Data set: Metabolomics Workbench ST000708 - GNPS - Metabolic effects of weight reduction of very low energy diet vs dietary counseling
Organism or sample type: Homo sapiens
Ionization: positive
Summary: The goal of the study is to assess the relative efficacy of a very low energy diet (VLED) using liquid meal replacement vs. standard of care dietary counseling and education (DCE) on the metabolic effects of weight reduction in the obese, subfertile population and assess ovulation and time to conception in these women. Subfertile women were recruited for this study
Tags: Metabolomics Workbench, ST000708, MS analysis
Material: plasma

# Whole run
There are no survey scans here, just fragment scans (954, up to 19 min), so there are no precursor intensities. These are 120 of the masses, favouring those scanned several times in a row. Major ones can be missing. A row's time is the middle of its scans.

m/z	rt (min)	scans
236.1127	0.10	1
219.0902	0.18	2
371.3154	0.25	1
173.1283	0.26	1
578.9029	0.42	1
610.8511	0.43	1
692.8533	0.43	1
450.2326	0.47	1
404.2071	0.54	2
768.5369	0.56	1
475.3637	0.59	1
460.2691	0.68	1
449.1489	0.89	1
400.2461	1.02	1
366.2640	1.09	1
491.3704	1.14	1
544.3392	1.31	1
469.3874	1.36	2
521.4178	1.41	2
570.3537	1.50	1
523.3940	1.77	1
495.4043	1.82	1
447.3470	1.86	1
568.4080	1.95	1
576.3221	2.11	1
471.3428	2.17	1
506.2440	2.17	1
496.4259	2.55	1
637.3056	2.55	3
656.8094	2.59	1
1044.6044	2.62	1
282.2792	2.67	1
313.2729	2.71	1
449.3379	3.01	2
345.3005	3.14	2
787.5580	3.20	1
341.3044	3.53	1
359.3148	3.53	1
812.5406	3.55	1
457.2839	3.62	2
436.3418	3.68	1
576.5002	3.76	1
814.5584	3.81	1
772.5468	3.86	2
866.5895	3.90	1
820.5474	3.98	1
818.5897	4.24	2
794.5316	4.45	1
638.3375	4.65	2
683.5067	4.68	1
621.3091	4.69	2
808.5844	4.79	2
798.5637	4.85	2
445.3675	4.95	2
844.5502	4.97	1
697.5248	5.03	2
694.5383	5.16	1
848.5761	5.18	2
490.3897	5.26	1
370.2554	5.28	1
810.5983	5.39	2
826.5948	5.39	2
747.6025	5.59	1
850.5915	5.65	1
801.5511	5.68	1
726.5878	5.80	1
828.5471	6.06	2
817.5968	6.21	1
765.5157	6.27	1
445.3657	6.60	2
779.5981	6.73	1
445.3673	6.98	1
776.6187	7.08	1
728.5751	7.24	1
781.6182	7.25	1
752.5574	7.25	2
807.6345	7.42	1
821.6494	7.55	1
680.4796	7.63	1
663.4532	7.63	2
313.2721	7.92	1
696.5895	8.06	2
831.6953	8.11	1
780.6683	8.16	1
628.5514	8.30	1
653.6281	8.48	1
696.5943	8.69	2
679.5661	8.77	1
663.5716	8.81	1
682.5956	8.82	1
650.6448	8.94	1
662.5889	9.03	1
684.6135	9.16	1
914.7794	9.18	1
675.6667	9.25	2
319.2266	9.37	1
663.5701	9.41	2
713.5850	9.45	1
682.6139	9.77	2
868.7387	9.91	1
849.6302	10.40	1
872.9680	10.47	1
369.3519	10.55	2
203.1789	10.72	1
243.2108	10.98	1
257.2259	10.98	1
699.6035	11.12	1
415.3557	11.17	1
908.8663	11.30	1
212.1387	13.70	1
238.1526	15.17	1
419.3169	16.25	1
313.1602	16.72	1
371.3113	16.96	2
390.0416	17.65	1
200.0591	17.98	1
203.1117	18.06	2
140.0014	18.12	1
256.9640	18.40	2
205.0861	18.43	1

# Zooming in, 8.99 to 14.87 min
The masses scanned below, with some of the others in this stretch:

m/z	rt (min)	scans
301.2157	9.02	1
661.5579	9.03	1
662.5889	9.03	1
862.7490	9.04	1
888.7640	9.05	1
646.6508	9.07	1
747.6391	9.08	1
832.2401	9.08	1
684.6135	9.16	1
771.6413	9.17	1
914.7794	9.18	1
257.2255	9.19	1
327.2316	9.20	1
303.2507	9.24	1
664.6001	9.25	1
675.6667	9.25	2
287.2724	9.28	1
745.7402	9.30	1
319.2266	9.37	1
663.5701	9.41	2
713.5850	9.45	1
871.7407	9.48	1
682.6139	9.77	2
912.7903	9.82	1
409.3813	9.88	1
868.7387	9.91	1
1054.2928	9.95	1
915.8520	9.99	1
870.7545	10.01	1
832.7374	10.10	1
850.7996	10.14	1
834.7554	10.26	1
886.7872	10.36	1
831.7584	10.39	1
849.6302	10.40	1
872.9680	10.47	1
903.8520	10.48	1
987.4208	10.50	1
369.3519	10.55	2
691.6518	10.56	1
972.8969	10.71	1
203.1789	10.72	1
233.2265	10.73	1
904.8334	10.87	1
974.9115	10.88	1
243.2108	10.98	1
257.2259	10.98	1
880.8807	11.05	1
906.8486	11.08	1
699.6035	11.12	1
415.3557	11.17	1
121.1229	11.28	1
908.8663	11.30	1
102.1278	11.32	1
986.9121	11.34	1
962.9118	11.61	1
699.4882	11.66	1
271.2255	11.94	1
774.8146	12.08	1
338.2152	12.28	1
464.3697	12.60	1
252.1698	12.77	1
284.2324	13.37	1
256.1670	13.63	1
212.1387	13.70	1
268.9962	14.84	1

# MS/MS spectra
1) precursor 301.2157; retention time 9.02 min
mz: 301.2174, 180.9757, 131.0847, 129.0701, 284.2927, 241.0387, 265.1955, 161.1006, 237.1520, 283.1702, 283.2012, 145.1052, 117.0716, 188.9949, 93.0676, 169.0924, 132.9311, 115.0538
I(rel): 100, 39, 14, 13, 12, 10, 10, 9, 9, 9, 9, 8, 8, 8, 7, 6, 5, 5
The ion is C20H29O2+.

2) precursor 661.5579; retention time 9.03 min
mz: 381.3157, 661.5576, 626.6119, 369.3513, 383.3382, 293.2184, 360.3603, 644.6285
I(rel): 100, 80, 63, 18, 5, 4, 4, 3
Tentatively the lipid CE 18:4;O (C45H72O3, [M+H]+). This scan alone may not settle the call.
Peak assignments: 369.3513 = C27H45+; 381.3157 = C27H41O+; 661.5576 = precursor

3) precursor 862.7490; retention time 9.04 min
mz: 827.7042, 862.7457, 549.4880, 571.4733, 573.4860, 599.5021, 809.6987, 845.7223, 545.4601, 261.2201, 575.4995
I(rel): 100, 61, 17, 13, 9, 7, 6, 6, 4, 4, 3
Likely formula C53H96O7 ([M+NH4]+, ion C53H100NO7+).

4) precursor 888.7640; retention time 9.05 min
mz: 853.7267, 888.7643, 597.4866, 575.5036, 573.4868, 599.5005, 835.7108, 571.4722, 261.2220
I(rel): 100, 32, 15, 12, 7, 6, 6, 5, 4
Likely formula C55H98O7 ([M+NH4]+, ion C55H102NO7+). Likely class: Glycerolipids.
Peak assignments: 571.4722 = C37H63O4+; 573.4868 = C37H65O4+; 575.5036 = C37H67O4+; 599.5005 = C39H67O4+; 853.7267 = C55H97O6+; 888.7643 = precursor

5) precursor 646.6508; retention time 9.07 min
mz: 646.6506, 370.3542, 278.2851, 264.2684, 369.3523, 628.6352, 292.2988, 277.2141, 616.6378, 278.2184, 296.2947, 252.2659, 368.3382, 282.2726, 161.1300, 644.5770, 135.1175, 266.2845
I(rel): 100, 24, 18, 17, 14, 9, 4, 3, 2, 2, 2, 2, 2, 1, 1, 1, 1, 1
The ion is C43H84NO2+.
Peak assignments: 135.1175 = C10H15+; 264.2684 = C18H34N+; 266.2845 = C18H36N+; 278.2851 = C19H36N+; 292.2988 = C20H38N+; 296.2947 = C19H38NO+; 616.6378 = C42H82NO+; 628.6352 = C43H82NO+; 646.6506 = precursor

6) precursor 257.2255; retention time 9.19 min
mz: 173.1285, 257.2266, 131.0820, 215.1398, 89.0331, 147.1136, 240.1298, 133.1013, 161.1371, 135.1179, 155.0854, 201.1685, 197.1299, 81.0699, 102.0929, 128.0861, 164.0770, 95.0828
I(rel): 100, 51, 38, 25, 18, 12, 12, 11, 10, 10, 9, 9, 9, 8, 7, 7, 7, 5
Fragments with one fitting formula: 133.1013 C10H13+, 81.0699 C6H9+. No confident formula. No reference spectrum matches.

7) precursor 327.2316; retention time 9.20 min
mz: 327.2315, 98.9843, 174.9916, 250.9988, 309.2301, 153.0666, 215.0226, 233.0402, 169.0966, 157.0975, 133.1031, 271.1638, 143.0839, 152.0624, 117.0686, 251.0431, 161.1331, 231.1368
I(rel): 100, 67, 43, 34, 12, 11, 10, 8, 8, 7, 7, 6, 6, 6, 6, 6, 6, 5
Tentative composition C22H31O2+.

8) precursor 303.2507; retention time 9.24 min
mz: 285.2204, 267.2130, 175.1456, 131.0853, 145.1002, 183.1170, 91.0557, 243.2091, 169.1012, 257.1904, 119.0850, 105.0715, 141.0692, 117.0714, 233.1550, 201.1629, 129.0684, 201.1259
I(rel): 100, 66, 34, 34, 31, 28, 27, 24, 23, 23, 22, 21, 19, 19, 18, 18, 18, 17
No confident formula. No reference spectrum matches.

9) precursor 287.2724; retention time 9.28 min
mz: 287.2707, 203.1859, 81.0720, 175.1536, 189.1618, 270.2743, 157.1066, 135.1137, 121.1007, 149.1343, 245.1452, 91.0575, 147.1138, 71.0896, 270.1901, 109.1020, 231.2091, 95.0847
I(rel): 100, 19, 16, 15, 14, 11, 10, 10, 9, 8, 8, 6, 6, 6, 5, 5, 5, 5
Losses from the precursor: C4H8 to 231.2091. Fragments with one fitting formula: 121.1007 C9H13+, 109.1020 C8H13+, 95.0847 C7H11+. No confident formula. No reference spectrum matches.

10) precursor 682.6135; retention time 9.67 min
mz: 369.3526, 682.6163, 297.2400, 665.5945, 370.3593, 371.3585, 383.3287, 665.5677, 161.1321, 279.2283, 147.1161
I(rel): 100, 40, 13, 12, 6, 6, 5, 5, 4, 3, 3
Likely the lipid CE 18:2;O (C45H76O3, [M+NH4]+). This scan alone may not settle the call.
Peak assignments: 369.3526 = C27H45+; 383.3287 = C27H43O+; 682.6163 = precursor

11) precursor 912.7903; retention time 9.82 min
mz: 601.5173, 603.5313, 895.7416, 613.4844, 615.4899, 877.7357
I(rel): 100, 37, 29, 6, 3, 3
Tentative composition C58H104NO6+.

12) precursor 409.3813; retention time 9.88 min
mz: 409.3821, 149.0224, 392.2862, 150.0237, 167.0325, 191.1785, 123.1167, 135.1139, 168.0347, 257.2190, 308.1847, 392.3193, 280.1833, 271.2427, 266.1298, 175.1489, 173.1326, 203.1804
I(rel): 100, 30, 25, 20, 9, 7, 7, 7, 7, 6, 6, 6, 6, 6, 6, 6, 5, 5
Fragments with one fitting formula: 173.1326 C13H17+, 123.1167 C9H15+. No confident formula. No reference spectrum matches.

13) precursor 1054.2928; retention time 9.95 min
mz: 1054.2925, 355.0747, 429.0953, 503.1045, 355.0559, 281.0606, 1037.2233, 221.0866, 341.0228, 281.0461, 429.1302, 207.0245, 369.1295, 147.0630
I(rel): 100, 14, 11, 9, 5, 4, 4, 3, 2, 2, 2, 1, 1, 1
Likely siloxane background ion. This scan alone may not settle the call.

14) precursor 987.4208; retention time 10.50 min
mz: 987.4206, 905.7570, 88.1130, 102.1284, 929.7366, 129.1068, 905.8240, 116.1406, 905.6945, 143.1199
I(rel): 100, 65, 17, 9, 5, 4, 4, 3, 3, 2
Fragments with one fitting formula: 102.1284 C6H16N+, 88.1130 C5H14N+. No confident formula. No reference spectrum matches.

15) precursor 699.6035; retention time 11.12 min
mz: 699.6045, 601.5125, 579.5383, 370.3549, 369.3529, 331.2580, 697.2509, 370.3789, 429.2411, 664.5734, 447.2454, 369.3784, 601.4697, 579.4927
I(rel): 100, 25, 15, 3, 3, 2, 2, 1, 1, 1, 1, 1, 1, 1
Likely inorganic or metal-containing ion.

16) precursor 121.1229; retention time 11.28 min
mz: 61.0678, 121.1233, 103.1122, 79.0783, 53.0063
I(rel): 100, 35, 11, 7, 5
Tentative composition C6H17O2+. Some main peaks are unassigned, so the spectrum may be mixed.

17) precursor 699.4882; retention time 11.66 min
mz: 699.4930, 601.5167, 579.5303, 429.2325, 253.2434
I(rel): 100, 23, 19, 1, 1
Likely formula C37H73O8P ([M+Na]+, ion C37H73NaO8P+).
Peak assignments: 579.5303 = C35H72NaO4+; 601.5167 = C37H70NaO4+; 699.4930 = precursor

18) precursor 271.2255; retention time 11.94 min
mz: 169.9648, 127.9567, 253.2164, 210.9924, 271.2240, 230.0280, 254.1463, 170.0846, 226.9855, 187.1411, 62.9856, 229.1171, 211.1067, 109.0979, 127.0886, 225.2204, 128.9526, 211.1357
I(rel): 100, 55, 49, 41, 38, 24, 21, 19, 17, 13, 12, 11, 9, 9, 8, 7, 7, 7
No confident formula. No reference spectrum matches.

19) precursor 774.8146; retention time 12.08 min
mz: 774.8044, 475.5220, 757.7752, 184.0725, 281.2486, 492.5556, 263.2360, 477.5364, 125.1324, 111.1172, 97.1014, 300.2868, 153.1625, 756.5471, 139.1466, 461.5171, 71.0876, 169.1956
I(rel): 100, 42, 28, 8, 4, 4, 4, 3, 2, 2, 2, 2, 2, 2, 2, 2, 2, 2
Fragments with one fitting formula: 125.1324 C9H17+, 111.1172 C8H15+, 97.1014 C7H13+. No confident formula. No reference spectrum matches.

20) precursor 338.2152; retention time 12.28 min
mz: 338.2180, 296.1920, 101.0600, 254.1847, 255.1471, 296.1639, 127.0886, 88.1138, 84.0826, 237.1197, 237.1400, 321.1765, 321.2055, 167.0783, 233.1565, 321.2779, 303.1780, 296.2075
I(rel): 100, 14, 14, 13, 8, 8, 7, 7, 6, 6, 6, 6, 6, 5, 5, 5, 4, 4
Losses from the precursor: H2O + NH3 to 303.1780. Fragments with one fitting formula: 101.0600 C5H9O2+. No confident formula. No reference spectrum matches.

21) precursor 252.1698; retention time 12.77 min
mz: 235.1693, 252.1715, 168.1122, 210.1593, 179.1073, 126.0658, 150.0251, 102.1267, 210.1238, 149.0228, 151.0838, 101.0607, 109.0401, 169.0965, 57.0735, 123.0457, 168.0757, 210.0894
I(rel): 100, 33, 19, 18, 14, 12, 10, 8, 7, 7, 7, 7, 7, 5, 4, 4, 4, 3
Losses from the precursor: C2H2O to 210.1593. Fragments with one fitting formula: 126.0658 C5H8N3O+, 102.1267 C6H16N+. Ranked ion formulas (unconfirmed): C13H22N3O2+ 0.16. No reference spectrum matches.

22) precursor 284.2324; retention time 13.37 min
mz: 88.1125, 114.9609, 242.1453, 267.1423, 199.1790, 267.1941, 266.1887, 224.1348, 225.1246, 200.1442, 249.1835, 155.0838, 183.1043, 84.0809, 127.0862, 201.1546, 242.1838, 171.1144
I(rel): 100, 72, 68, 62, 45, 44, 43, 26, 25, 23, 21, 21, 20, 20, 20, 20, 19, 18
Fragments with one fitting formula: 88.1125 C5H14N+, 84.0809 C5H10N+. Often a marker: 84.0809 (lysine or pipecolate immonium); isomers are possible. No confident formula. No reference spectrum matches.

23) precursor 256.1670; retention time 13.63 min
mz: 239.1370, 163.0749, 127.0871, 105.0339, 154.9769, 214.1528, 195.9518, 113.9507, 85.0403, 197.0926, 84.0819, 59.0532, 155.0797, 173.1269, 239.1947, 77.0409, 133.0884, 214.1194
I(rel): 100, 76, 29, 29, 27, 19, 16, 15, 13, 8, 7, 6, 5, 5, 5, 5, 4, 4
Fragments with one fitting formula: 127.0871 C6H11N2O+, 85.0403 C3H5N2O+. No confident formula. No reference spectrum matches.

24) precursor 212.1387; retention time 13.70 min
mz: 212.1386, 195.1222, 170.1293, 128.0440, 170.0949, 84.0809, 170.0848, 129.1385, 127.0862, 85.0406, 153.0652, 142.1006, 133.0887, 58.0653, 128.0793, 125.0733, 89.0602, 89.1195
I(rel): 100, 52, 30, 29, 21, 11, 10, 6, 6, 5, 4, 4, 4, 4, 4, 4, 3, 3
Losses from the precursor: C2H2O to 170.1293. Fragments with one fitting formula: 129.1385 C7H17N2+, 89.0602 C4H9O2+, 85.0406 C3H5N2O+, 84.0809 C5H10N+, 58.0653 C3H8N+. Often a marker: 84.0809 (lysine or pipecolate immonium); isomers are possible. No confident formula. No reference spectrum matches.

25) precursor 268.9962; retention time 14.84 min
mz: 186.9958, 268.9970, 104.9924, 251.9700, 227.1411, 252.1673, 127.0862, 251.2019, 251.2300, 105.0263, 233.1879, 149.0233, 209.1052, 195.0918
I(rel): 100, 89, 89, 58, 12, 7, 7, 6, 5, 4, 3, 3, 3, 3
Losses from the precursor: NH3 to 251.9700. Ranked ion formulas (unconfirmed): C8H8Cl2N4NaO+ 0.10. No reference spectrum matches.

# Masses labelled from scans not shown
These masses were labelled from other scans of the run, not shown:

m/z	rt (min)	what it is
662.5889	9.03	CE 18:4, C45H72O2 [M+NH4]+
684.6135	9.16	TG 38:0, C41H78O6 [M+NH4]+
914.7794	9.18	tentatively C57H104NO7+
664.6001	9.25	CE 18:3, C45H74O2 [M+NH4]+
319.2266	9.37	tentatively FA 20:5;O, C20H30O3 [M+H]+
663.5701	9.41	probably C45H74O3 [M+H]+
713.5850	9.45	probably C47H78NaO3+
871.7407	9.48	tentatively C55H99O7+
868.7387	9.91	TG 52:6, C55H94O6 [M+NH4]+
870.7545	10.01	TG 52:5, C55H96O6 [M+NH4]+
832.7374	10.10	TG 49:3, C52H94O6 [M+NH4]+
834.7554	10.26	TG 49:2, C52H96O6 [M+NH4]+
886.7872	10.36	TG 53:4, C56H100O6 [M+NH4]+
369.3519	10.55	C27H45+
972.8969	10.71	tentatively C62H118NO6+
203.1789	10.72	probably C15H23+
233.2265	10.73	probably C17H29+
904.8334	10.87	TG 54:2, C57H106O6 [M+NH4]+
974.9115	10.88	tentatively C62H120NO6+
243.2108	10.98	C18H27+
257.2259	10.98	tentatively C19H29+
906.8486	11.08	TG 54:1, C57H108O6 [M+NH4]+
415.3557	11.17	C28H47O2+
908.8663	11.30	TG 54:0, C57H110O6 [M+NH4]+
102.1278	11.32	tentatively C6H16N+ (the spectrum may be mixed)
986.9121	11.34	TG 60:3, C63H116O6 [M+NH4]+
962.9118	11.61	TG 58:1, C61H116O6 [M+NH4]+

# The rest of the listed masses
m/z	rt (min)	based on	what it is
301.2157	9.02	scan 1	probably C20H29O2+
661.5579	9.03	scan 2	tentatively CE 18:4;O, C45H72O3 [M+H]+
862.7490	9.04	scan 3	probably C53H96O7 [M+NH4]+
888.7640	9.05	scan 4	probably C55H98O7 [M+NH4]+
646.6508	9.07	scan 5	C43H84NO2+
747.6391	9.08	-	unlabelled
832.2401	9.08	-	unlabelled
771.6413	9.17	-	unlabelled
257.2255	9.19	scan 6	unlabelled
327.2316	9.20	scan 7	tentatively C22H31O2+
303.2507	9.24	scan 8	unlabelled
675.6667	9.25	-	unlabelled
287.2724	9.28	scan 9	unlabelled
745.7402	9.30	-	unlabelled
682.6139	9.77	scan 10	likely CE 18:2;O, C45H76O3 [M+NH4]+
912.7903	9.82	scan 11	perhaps an isotope peak of C58H104NO6+
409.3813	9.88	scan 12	unlabelled
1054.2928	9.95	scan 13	probably a siloxane background ion
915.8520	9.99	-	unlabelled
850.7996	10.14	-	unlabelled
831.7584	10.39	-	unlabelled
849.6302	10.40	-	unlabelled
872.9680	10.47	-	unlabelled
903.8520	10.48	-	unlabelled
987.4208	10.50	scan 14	unlabelled
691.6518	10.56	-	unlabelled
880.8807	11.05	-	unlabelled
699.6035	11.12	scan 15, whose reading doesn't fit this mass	unlabelled
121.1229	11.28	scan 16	tentatively C6H17O2+ (the spectrum may be mixed)
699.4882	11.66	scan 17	probably C37H73O8P [M+Na]+
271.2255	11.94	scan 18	unlabelled
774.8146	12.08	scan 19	unlabelled
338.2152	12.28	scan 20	unlabelled
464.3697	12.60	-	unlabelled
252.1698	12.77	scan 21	unlabelled
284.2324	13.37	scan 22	unlabelled
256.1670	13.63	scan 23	unlabelled
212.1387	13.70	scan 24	unlabelled
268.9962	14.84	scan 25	unlabelled